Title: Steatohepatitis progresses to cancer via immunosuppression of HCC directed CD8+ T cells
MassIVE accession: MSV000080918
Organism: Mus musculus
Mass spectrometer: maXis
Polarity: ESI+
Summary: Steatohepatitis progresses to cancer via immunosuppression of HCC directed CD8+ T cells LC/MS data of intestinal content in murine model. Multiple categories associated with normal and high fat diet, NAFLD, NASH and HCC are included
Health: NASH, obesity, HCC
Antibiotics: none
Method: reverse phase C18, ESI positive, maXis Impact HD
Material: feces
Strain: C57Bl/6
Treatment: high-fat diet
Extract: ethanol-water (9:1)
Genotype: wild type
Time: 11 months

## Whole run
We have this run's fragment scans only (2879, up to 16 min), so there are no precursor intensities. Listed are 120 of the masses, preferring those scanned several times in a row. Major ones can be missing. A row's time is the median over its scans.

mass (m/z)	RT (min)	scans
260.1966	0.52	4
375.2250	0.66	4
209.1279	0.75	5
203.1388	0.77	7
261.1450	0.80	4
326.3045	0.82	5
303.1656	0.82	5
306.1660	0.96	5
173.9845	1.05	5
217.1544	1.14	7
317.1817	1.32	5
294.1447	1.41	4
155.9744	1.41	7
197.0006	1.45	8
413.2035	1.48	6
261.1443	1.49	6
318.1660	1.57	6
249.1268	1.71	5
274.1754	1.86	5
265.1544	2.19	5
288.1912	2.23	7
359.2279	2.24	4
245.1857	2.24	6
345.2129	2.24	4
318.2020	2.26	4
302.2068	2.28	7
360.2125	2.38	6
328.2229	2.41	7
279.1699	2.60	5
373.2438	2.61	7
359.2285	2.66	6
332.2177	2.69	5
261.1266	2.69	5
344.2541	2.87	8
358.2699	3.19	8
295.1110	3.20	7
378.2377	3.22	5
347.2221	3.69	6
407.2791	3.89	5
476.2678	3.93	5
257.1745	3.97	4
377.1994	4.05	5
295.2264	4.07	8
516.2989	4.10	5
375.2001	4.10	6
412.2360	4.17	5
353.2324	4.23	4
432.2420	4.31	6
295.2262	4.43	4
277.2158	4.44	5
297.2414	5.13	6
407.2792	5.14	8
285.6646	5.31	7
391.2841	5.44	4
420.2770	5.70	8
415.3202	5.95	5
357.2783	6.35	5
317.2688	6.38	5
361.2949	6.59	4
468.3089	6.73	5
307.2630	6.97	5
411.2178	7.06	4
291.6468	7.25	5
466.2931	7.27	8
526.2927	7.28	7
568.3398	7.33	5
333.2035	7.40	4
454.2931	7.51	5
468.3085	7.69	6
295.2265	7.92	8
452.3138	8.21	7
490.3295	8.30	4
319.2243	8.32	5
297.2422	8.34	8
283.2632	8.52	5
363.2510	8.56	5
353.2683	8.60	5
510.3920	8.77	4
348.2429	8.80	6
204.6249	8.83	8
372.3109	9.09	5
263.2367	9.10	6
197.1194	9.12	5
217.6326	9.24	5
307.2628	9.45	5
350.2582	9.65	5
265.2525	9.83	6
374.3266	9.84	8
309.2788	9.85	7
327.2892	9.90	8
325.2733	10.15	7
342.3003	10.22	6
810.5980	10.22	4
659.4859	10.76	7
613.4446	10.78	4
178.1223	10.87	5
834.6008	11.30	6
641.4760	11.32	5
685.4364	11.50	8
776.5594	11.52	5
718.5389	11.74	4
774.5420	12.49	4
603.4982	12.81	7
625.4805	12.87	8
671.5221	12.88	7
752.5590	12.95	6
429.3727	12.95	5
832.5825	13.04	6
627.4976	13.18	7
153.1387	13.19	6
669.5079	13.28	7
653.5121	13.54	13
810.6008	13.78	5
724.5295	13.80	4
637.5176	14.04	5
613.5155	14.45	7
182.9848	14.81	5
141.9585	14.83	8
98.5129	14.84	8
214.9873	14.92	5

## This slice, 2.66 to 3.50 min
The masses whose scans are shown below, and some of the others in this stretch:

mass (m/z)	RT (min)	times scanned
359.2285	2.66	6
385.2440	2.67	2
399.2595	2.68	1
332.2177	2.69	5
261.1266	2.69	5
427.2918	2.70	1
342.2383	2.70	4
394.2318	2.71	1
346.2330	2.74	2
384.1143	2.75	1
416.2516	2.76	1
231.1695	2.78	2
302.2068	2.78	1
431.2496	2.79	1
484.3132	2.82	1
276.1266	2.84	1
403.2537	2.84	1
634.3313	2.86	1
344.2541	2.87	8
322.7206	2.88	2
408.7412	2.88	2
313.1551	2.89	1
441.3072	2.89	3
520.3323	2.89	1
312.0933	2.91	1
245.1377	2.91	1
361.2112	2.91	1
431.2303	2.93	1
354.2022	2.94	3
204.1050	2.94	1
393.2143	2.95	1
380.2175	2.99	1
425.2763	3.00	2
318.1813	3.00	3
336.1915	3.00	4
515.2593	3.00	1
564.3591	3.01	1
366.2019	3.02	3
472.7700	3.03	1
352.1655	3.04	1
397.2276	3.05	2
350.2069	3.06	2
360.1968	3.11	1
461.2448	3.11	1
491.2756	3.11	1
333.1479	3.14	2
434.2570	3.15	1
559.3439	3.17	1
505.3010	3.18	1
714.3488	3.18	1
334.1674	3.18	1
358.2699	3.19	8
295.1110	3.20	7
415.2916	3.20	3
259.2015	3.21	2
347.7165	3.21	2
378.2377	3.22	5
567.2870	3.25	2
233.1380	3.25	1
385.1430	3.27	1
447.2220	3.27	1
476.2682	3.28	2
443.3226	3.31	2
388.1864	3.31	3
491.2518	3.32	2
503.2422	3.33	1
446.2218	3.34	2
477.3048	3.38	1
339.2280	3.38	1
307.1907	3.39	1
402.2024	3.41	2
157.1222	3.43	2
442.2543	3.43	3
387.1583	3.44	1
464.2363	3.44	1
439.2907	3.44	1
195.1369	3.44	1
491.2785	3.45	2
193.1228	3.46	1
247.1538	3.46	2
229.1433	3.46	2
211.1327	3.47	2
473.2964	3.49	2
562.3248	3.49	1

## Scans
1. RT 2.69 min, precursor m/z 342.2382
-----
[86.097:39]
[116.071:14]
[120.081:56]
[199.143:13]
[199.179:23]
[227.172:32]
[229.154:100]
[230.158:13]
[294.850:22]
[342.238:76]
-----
Likely formula C17H31N3O4 ([M+H]+, ion C17H32N3O4+). A better scan would help confirm this.
Peaks: m/z 86.097 C5H12N+ | m/z 116.071 C5H10NO2+ | m/z 120.081 C8H10N+ | m/z 229.154 C11H21N2O3+ | m/z 342.238 precursor
Candidates for C17H31N3O4 [M+H]+, with the chance of each: diprotin A, CCC(C)C(N)C(=O)N1CCCC1C(=O)NC(C(=O)O)C(C)CC 29% | Ile-Ile-Pro, CCC(C)C(N)C(=O)NC(C(=O)N1CCCC1C(=O)O)C(C)CC 6% | Ile-Leu-Pro, CCC(C)C(N)C(=O)NC(CC(C)C)C(=O)N1CCCC1C(=O)O 5% | Leu-Pro-Ile, CCC(C)C(NC(=O)C1CCCN1C(=O)C(N)CC(C)C)C(=O)O 4% | Leu-Ile-Pro, CCC(C)C(NC(=O)C(N)CC(C)C)C(=O)N1CCCC1C(=O)O 4% | other 52%

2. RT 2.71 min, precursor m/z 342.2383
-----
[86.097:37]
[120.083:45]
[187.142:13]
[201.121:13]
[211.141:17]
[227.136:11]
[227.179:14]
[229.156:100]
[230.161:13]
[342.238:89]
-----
Ion formula C17H32N3O4+; adduct and structure open. A better scan would help confirm this.

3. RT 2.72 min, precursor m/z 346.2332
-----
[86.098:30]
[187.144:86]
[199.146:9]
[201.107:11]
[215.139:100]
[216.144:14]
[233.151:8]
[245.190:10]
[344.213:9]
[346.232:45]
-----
Likely formula C16H31N3O5 ([M+H]+, ion C16H32N3O5+). A better scan would help confirm this.
Peaks: m/z 187.144 C9H19N2O2+ | m/z 215.139 C10H19N2O3+ | m/z 245.190 C15H23N3+• | m/z 346.232 precursor

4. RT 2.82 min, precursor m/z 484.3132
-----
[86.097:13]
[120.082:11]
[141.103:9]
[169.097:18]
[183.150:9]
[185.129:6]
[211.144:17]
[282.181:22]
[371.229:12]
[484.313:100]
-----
Likely formula C23H41N5O6 ([M+H]+, ion C23H42N5O6+). Class: Polypeptides.
Peaks: m/z 86.097 C5H12N+ | m/z 120.082 C8H10N+ | m/z 141.103 C7H13N2O+ | m/z 169.097 C8H13N2O2+ | m/z 183.150 C10H19N2O+ | m/z 185.129 C9H17N2O2+ | m/z 211.144 C11H19N2O2+ | m/z 282.181 C14H24N3O3+ | m/z 371.229 C17H31N4O5+ | m/z 484.313 precursor

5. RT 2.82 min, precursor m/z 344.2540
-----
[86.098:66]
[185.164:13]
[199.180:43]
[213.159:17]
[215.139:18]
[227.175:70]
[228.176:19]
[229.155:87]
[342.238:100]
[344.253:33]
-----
Ion formula C17H34N3O4+; adduct and structure open.
Peaks: m/z 185.164 C10H21N2O+ | m/z 199.180 C11H23N2O+ | m/z 215.139 C10H19N2O3+ | m/z 227.175 C12H23N2O2+ | m/z 229.155 C11H21N2O3+ | m/z 344.253 precursor

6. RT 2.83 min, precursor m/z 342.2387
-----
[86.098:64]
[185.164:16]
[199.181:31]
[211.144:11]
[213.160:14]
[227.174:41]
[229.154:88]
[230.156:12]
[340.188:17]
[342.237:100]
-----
Likely formula C17H31N3O4 ([M+H]+, ion C17H32N3O4+). A better scan would help confirm this.
Peaks: m/z 86.098 C5H12N+ | m/z 199.181 C11H23N2O+ | m/z 211.144 C11H19N2O2+ | m/z 213.160 C11H21N2O2+ | m/z 229.154 C11H21N2O3+ | m/z 342.237 precursor
Candidates for C17H31N3O4 [M+H]+, with the chance of each: diprotin A, CCC(C)C(N)C(=O)N1CCCC1C(=O)NC(C(=O)O)C(C)CC 19% | Leu-Pro-Leu, CC(C)CC(N)C(=O)N1CCCC1C(=O)NC(CC(C)C)C(=O)O 5% | Leu-Pro-Ile, CCC(C)C(NC(=O)C1CCCN1C(=O)C(N)CC(C)C)C(=O)O 4% | Ile-Pro-Leu, CCC(C)C(N)C(=O)N1CCCC1C(=O)NC(CC(C)C)C(=O)O 3% | other 69%

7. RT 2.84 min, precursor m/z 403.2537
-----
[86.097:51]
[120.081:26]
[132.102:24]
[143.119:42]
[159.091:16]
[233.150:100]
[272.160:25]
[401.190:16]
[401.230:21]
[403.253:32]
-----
Likely formula C18H34N4O6 ([M+H]+, ion C18H35N4O6+).
Peaks: m/z 86.097 C5H12N+ | m/z 120.081 C8H10N+ | m/z 132.102 C6H14NO2+ | m/z 143.119 C7H15N2O+ | m/z 159.091 C10H11N2+ | m/z 233.150 C10H21N2O4+ | m/z 272.160 C12H22N3O4+ | m/z 403.253 precursor

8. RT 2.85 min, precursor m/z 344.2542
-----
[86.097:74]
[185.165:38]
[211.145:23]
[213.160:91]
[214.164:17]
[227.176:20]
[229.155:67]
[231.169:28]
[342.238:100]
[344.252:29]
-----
Likely formula C17H33N3O4 ([M+H]+, ion C17H34N3O4+).
Peaks: m/z 86.097 C5H12N+ | m/z 185.165 C10H21N2O+ | m/z 211.145 C11H19N2O2+ | m/z 213.160 C11H21N2O2+ | m/z 227.176 C12H23N2O2+ | m/z 229.155 C11H21N2O3+ | m/z 344.252 precursor

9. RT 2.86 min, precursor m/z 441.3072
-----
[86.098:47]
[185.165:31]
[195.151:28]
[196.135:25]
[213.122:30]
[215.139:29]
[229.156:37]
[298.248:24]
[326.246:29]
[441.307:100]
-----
Ion formula probably C22H41N4O5+.

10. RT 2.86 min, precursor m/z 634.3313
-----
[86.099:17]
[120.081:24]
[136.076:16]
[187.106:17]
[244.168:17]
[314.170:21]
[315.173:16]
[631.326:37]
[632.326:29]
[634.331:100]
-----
Low-mass fragments fit 136.076 C8H10NO+, 120.081 C8H10N+. Commonly read as 136.076 (tyrosine immonium), 120.081 (phenylalanine immonium), though other structures fit.

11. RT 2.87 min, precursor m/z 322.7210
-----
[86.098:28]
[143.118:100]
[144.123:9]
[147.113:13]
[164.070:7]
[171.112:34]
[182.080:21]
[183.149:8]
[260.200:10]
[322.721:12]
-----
Not annotated.

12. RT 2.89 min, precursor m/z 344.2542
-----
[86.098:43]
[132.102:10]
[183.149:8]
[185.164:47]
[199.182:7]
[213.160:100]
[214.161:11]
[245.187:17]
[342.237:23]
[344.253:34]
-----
Likely formula C17H33N3O4 ([M+H]+, ion C17H34N3O4+). A better scan would help confirm this.
Peaks: m/z 132.102 C6H14NO2+ | m/z 183.149 C10H19N2O+ | m/z 199.182 C11H23N2O+ | m/z 213.160 C11H21N2O2+ | m/z 245.187 C12H25N2O3+ (C5H9NO lost) | m/z 344.253 precursor
Candidates for C17H33N3O4 [M+H]+, with the chance of each: Ile-Val-Ile, CCC(C)C(N)C(=O)NC(C(=O)NC(C(=O)O)C(C)CC)C(C)C 15% | Leu-Val-Ile, CCC(C)C(NC(=O)C(NC(=O)C(N)CC(C)C)C(C)C)C(=O)O 6% | Leu-Val-Leu, CC(C)CC(N)C(=O)NC(C(=O)NC(CC(C)C)C(=O)O)C(C)C 4% | Val-Ile-Ile, CCC(C)C(NC(=O)C(NC(=O)C(N)C(C)C)C(C)CC)C(=O)O 4% | Ile-Val-Leu, CCC(C)C(N)C(=O)NC(C(=O)NC(CC(C)C)C(=O)O)C(C)C 4% | other 67%

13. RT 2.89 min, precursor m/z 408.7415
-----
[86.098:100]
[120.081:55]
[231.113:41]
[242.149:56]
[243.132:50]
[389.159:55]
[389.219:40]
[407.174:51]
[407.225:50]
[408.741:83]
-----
Low-mass fragments fit 120.081 C8H10N+. Commonly read as 120.081 (phenylalanine immonium), though other structures fit.

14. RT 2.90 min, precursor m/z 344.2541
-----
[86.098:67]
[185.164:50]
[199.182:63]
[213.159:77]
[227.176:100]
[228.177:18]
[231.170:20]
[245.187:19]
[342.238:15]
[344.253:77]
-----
Likely formula C17H33N3O4 ([M+H]+, ion C17H34N3O4+). A better scan would help confirm this.
Peaks: m/z 185.164 C10H21N2O+ | m/z 213.159 C11H21N2O2+ | m/z 227.176 C12H23N2O2+ | m/z 231.170 C11H23N2O3+ | m/z 245.187 C12H25N2O3+ (C5H9NO lost) | m/z 344.253 precursor
Candidates for C17H33N3O4 [M+H]+, with the chance of each: Ile-Val-Ile, CCC(C)C(N)C(=O)NC(C(=O)NC(C(=O)O)C(C)CC)C(C)C 15% | Leu-Val-Ile, CCC(C)C(NC(=O)C(NC(=O)C(N)CC(C)C)C(C)C)C(=O)O 6% | Leu-Val-Leu, CC(C)CC(N)C(=O)NC(C(=O)NC(CC(C)C)C(=O)O)C(C)C 4% | Val-Ile-Ile, CCC(C)C(NC(=O)C(NC(=O)C(N)C(C)C)C(C)CC)C(=O)O 4% | Ile-Val-Leu, CCC(C)C(N)C(=O)NC(C(=O)NC(CC(C)C)C(=O)O)C(C)C 4% | other 67%

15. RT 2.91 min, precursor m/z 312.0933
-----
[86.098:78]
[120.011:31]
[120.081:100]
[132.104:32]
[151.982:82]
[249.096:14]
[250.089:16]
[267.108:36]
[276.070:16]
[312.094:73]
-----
No annotation.

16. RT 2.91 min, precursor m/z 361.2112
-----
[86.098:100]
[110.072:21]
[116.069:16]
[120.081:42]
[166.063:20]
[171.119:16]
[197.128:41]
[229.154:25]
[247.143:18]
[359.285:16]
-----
Low-mass fragments fit 120.081 C8H10N+. Commonly read as 120.081 (phenylalanine immonium), though other structures fit.

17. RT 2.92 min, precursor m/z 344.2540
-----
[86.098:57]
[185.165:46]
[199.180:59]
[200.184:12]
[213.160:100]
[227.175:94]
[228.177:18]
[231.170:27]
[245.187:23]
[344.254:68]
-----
Tentatively Ile-Val-Leu, CCC(C)C(N)C(=O)NC(C(=O)NC(CC(C)C)C(=O)O)C(C)C or a related isomer (C17H33N3O4, [M+H]+). Class: Polypeptides.
Peaks: m/z 185.165 C10H21N2O+ | m/z 199.180 C11H23N2O+ | m/z 213.160 C11H21N2O2+ | m/z 227.175 C12H23N2O2+ | m/z 231.170 C11H23N2O3+ | m/z 245.187 C12H25N2O3+ (C5H9NO lost) | m/z 344.254 precursor

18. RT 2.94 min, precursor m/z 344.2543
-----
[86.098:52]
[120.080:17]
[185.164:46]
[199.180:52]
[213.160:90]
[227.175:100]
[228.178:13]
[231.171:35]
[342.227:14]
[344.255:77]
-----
Ion formula probably C17H34N3O4+.
Peaks: m/z 199.180 C11H23N2O+ | m/z 213.160 C11H21N2O2+ | m/z 227.175 C12H23N2O2+ | m/z 231.171 C11H23N2O3+ | m/z 344.255 precursor
Candidates for C17H33N3O4 [M+H]+, with the chance of each: Leu-Leu-Val, CC(C)CC(N)C(=O)NC(CC(C)C)C(=O)NC(C(=O)O)C(C)C 5% | Ile-Ile-Val, CCC(C)C(N)C(=O)NC(C(=O)NC(C(=O)O)C(C)C)C(C)CC 5% | other 90%

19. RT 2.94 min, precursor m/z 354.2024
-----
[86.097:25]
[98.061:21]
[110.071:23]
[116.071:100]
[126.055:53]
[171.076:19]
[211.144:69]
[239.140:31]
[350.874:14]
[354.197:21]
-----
Likely formula C17H27N3O5 ([M+H]+, ion C17H28N3O5+). Class: Carboxylic acids and derivatives.
Peaks: m/z 86.097 C5H12N+ | m/z 98.061 C5H8NO+ | m/z 110.071 C5H8N3+ | m/z 116.071 C5H10NO2+ | m/z 126.055 C6H8NO2+ | m/z 171.076 C7H11N2O3+ | m/z 211.144 C11H19N2O2+ | m/z 239.140 C12H19N2O3+
Candidates for C17H27N3O5 [M+H]+, with the chance of each: CCC(C)C(NC(=O)C1CCCN1C=O)C(=O)N1CCCC1C(=O)O (in silico) 12% | CC(C)CC(NC(=O)C1CCCN1C=O)C(=O)N1CCCC1C(=O)O (in silico) 6% | other 82%

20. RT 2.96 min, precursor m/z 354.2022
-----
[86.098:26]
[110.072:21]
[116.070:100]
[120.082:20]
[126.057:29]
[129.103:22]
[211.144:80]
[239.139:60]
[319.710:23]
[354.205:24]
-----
Likely formula C17H27N3O5 ([M+H]+, ion C17H28N3O5+). A better scan would help confirm this.
Peaks: m/z 110.072 C5H8N3+ | m/z 116.070 C5H10NO2+ | m/z 129.103 C6H13N2O+ | m/z 211.144 C11H19N2O2+ | m/z 239.139 C12H19N2O3+ | m/z 354.205 precursor
Candidates for C17H27N3O5 [M+H]+, with the chance of each: CCC(C)C(NC(=O)C1CCCN1C=O)C(=O)N1CCCC1C(=O)O (in silico) 11% | CC(C)CC(NC(=O)C1CCCN1C=O)C(=O)N1CCCC1C(=O)O (in silico) 6% | other 83%

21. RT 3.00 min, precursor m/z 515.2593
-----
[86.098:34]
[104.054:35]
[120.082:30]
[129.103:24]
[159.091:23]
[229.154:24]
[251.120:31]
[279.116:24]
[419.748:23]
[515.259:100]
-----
Low-mass fragments fit 159.091 C10H11N2+, 129.103 C6H13N2O+, 120.082 C8H10N+. Commonly read as 159.091 (tryptophan immonium), 120.082 (phenylalanine immonium), though other structures fit.

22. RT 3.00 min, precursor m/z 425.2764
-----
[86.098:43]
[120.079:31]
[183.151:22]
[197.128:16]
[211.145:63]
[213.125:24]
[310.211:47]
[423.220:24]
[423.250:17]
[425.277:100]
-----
Ion formula probably C21H37N4O5+.

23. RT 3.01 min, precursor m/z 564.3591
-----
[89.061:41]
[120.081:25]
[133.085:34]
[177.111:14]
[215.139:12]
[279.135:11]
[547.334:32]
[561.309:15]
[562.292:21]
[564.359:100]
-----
Ion formula C24H54NO13+; adduct and structure open.

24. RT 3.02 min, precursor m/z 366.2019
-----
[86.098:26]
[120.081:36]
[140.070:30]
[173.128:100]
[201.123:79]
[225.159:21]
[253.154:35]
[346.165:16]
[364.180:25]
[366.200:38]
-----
Likely formula C18H27N3O5 ([M+H]+, ion C18H28N3O5+).

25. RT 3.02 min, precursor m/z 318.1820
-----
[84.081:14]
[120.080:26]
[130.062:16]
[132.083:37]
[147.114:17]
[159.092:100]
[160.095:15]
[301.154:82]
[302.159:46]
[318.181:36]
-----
Likely formula C17H23N3O3 ([M+H]+, ion C17H24N3O3+). Class: Carboxylic acids and derivatives.
Peaks: m/z 84.081 C5H10N+ | m/z 120.080 C8H10N+ | m/z 159.092 C10H11N2+ | m/z 301.154 C17H21N2O3+ (NH3 lost) | m/z 318.181 precursor

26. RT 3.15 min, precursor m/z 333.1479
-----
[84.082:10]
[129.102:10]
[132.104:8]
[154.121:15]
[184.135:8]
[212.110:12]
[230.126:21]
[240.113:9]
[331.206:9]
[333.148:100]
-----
Low-mass fragments fit 129.102 C6H13N2O+.

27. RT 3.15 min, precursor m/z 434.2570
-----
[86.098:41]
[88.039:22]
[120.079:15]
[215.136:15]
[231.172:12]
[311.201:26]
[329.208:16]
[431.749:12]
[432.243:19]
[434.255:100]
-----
Low-mass fragments fit 88.039 C3H6NO2+.

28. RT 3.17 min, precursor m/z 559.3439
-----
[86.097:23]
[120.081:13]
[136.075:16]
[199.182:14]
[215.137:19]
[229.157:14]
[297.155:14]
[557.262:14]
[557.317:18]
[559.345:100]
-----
Low-mass fragments fit 120.081 C8H10N+, 86.097 C5H12N+. Commonly read as 120.081 (phenylalanine immonium), 86.097 (leucine or isoleucine immonium), though other structures fit.

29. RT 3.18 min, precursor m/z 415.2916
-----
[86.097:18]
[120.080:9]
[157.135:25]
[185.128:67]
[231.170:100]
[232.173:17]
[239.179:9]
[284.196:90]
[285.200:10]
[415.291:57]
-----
Likely formula C20H38N4O5 ([M+H]+, ion C20H39N4O5+). Class: Polypeptides.
Peaks: m/z 86.097 C5H12N+ | m/z 120.080 C8H10N+ | m/z 157.135 C8H17N2O+ | m/z 185.128 C9H17N2O2+ | m/z 231.170 C11H23N2O3+ | m/z 239.179 C18H23+ | m/z 284.196 C14H26N3O3+ | m/z 415.291 precursor

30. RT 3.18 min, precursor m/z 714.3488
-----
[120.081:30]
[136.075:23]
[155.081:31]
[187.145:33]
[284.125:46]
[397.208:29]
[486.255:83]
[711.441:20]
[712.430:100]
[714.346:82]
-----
Likely formula C34H47N7O10 ([M+H]+, ion C34H48N7O10+). A better scan would help confirm this.
Peaks: m/z 120.081 C8H10N+ | m/z 136.075 C8H10NO+ | m/z 155.081 C7H11N2O2+ | m/z 187.145 C9H19N2O2+ | m/z 714.346 precursor

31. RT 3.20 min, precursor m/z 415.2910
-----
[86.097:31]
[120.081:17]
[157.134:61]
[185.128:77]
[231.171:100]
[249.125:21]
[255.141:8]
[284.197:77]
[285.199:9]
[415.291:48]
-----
Likely formula C20H38N4O5 ([M+H]+, ion C20H39N4O5+). Class: Polypeptides.
Peaks: m/z 86.097 C5H12N+ | m/z 120.081 C8H10N+ | m/z 157.134 C8H17N2O+ | m/z 185.128 C9H17N2O2+ | m/z 231.171 C11H23N2O3+ | m/z 284.197 C14H26N3O3+ | m/z 415.291 precursor

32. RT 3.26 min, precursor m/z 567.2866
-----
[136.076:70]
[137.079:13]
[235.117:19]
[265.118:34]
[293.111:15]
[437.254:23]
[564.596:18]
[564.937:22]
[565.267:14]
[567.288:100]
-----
No annotation.

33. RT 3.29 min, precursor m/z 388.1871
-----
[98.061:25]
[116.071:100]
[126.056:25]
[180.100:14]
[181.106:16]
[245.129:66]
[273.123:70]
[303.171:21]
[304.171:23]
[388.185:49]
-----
Likely formula C20H25N3O5 ([M+H]+, ion C20H26N3O5+). Class: Carboxylic acids and derivatives.
Peaks: m/z 98.061 C5H8NO+ | m/z 116.071 C5H10NO2+ | m/z 126.056 C6H8NO2+ | m/z 245.129 C14H17N2O2+ | m/z 273.123 C15H17N2O3+ | m/z 303.171 C17H23N2O3+ (C3H3NO2 lost) | m/z 388.185 precursor
Candidates for C20H25N3O5 [M+H]+, with the chance of each: O=CN1CCCC1C(=O)NC(Cc1ccccc1)C(=O)N1CCCC1C(=O)O (in silico) 20% | other 80%

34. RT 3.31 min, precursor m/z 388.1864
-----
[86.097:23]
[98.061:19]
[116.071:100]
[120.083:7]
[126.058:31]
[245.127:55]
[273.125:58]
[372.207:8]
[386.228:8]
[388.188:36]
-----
Likely formula C20H25N3O5 ([M+H]+, ion C20H26N3O5+). Class: Carboxylic acids and derivatives.
Peaks: m/z 86.097 C5H12N+ | m/z 98.061 C5H8NO+ | m/z 116.071 C5H10NO2+ | m/z 273.125 C15H17N2O3+ | m/z 388.188 precursor
Candidates for C20H25N3O5 [M+H]+, with the chance of each: O=CN1CCCC1C(=O)NC(Cc1ccccc1)C(=O)N1CCCC1C(=O)O (in silico) 20% | other 80%

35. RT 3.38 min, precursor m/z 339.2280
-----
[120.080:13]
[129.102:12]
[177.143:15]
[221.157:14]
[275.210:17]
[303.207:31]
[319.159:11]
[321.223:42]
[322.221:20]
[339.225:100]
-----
Precursor loses 2 H2O to 303.207.

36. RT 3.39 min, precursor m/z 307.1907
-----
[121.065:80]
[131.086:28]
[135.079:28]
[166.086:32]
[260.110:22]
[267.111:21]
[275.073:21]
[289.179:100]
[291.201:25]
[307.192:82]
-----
Ion formula C18H27O4+; adduct and structure open. Much of the strong signal is not assigned to this ion.

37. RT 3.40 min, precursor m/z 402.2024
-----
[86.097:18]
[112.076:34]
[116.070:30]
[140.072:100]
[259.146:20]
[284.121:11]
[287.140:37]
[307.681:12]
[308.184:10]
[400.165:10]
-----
Likely formula C21H27N3O5 ([M+H]+, ion C21H28N3O5+). Class: Polypeptides.
Peaks: m/z 86.097 C5H12N+ | m/z 112.076 C6H10NO+ | m/z 116.070 C5H10NO2+ | m/z 140.072 C7H10NO2+ | m/z 287.140 C16H19N2O3+
Candidates for C21H27N3O5 [M+H]+, with the chance of each: CC(=O)N1CCCC1C(=O)NC(Cc1ccccc1)C(=O)N1CCCC1C(=O)O (in silico) 23% | other 77%

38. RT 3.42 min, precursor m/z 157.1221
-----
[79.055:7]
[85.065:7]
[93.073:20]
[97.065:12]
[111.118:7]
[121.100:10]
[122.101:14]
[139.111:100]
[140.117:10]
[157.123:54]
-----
Ion formula probably C9H17O2+. Possibly formed in the source.

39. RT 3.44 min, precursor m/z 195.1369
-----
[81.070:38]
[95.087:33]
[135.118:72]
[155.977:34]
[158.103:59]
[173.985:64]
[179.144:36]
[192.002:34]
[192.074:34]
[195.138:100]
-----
Ion formula probably C12H19O2+. Possibly formed in the source.

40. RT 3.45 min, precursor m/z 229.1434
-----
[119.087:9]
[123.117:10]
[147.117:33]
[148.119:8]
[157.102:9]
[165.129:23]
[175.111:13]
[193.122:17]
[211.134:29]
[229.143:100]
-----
Likely the lipid FA 12:2;O2 (C12H20O4, [M+H]+).
Peaks: m/z 119.087 C9H11+ | m/z 123.117 C9H15+ | m/z 147.117 C11H15+ | m/z 157.102 C12H13+ | m/z 175.111 C12H15O+ (3 H2O lost) | m/z 193.122 C12H17O2+ (2 H2O lost) | m/z 211.134 C12H19O3+ (H2O lost) | m/z 229.143 precursor

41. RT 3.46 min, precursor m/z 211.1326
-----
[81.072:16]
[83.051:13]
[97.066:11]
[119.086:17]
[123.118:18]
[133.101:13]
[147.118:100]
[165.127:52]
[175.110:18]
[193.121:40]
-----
Comes out with scan 40, and together they fit one molecule, C12H20O4, as [M+H]+ there and [M+H-H2O]+ here. So this ion is probably C12H19O3+.
Peaks: m/z 119.086 C9H11+ (C3H8O3 lost) | m/z 133.101 C10H13+ (C2H6O3 lost) | m/z 147.118 C11H15+ (CH2O2 + H2O lost) | m/z 165.127 C11H17O+ (CH2O2 lost)

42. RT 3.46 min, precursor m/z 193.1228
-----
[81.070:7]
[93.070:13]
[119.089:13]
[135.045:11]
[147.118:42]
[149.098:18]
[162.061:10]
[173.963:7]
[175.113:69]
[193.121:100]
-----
Comes out with scan 40, and together they fit one molecule, C12H20O4, as [M+H]+ there and [M+H-2H2O]+ here. That would make the ion C12H17O2+.
Peaks: m/z 81.070 C6H9+ | m/z 93.070 C7H9+ | m/z 135.045 C8H7O2+ (C4H10 lost) | m/z 147.118 C11H15+ (CH2O2 lost) | m/z 175.113 C12H15O+ (H2O lost) | m/z 193.121 precursor

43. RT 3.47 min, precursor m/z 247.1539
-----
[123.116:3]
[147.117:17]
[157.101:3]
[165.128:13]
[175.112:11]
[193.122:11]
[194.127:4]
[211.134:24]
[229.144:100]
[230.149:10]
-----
Likely formula C12H22O5 ([M+H]+, ion C12H23O5+).
Peaks: m/z 147.117 C11H15+ | m/z 165.128 C11H17O+ | m/z 175.112 C12H15O+ | m/z 193.122 C12H17O2+ (3 H2O lost) | m/z 211.134 C12H19O3+ (2 H2O lost) | m/z 229.144 C12H21O4+ (H2O lost)

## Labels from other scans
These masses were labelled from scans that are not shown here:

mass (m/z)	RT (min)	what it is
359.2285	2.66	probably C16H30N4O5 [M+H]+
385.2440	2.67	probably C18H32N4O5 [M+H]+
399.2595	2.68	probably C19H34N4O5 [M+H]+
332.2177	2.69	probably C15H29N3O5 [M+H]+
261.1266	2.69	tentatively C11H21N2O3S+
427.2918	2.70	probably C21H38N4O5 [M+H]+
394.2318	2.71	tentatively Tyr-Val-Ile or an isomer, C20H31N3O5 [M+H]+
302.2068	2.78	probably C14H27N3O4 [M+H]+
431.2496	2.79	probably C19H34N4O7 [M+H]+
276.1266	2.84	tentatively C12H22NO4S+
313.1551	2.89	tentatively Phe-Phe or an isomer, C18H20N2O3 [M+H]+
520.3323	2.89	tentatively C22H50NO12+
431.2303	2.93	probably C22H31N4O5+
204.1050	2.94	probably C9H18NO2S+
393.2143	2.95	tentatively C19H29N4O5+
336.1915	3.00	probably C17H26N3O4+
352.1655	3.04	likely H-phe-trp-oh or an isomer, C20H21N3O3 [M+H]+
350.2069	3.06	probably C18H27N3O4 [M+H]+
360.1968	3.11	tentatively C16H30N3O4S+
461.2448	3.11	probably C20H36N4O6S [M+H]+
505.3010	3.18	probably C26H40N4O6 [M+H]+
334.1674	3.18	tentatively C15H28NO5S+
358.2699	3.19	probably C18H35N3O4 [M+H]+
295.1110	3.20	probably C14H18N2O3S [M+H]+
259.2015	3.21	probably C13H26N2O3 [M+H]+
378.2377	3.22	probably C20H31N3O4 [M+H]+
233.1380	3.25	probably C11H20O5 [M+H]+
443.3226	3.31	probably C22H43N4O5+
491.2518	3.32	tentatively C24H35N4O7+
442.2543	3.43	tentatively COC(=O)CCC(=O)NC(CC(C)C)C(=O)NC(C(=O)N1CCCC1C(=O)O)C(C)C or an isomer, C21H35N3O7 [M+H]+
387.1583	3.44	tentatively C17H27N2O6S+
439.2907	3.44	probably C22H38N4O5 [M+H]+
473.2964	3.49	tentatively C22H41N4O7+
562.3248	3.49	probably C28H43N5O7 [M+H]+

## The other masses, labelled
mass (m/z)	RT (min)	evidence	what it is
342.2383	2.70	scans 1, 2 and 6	probably C17H31N3O4 [M+H]+
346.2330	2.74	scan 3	probably C16H31N3O5 [M+H]+
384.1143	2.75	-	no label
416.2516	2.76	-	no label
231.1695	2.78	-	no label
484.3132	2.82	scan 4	probably C23H41N5O6 [M+H]+
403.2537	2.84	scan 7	probably C18H34N4O6 [M+H]+
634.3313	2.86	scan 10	no label
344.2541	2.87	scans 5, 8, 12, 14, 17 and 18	tentatively Ile-Val-Leu or an isomer, C17H33N3O4 [M+H]+
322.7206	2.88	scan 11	no label
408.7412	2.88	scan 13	no label
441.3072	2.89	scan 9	tentatively C22H41N4O5+
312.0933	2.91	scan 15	no label
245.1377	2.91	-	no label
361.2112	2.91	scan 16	no label
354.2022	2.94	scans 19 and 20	probably C17H27N3O5 [M+H]+
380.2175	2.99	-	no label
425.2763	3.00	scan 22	tentatively C21H37N4O5+
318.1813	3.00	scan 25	probably C17H23N3O3 [M+H]+
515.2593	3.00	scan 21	no label
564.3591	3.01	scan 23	probably C24H54NO13+
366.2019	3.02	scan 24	probably C18H27N3O5 [M+H]+
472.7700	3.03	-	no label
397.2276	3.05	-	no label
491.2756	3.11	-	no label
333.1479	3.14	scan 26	no label
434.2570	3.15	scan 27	no label
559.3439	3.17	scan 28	no label
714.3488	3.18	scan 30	probably C34H47N7O10 [M+H]+
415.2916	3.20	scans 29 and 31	probably C20H38N4O5 [M+H]+
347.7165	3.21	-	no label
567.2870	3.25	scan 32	no label
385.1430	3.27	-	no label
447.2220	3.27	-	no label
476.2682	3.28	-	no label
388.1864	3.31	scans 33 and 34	probably C20H25N3O5 [M+H]+
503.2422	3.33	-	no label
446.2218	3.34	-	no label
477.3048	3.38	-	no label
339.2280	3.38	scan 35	no label
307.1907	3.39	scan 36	probably C18H27O4+ (the spectrum may be mixed)
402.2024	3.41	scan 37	probably C21H27N3O5 [M+H]+
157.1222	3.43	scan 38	tentatively C9H17O2+
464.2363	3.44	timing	probably [M+Na]+ of the molecule that gives 442.2543 (C21H35N3O7)
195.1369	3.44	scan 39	tentatively C12H19O2+
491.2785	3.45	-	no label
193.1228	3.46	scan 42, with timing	probably [M+H-2H2O]+ of the molecule that gives 229.1433 (likely FA 12:2;O2)
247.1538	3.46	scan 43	probably C12H22O5 [M+H]+
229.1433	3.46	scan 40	likely FA 12:2;O2, C12H20O4 [M+H]+
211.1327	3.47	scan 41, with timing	probably [M+H-H2O]+ of the molecule that gives 229.1433 (likely FA 12:2;O2)

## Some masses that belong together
- At 3.43 min, 2 masses probably come from one molecule, tentatively COC(=O)CCC(=O)NC(CC(C)C)C(=O)NC(C(=O)N1CCCC1C(=O)O)C(C)C or an isomer (C21H35N3O7): 442.2543 [M+H]+ and 464.2363 [M+Na]+.
- At 3.46 min, 3 masses probably come from one molecule, likely FA 12:2;O2 (C12H20O4): 229.1433 [M+H]+, 211.1327 [M+H-H2O]+ and 193.1228 [M+H-2H2O]+.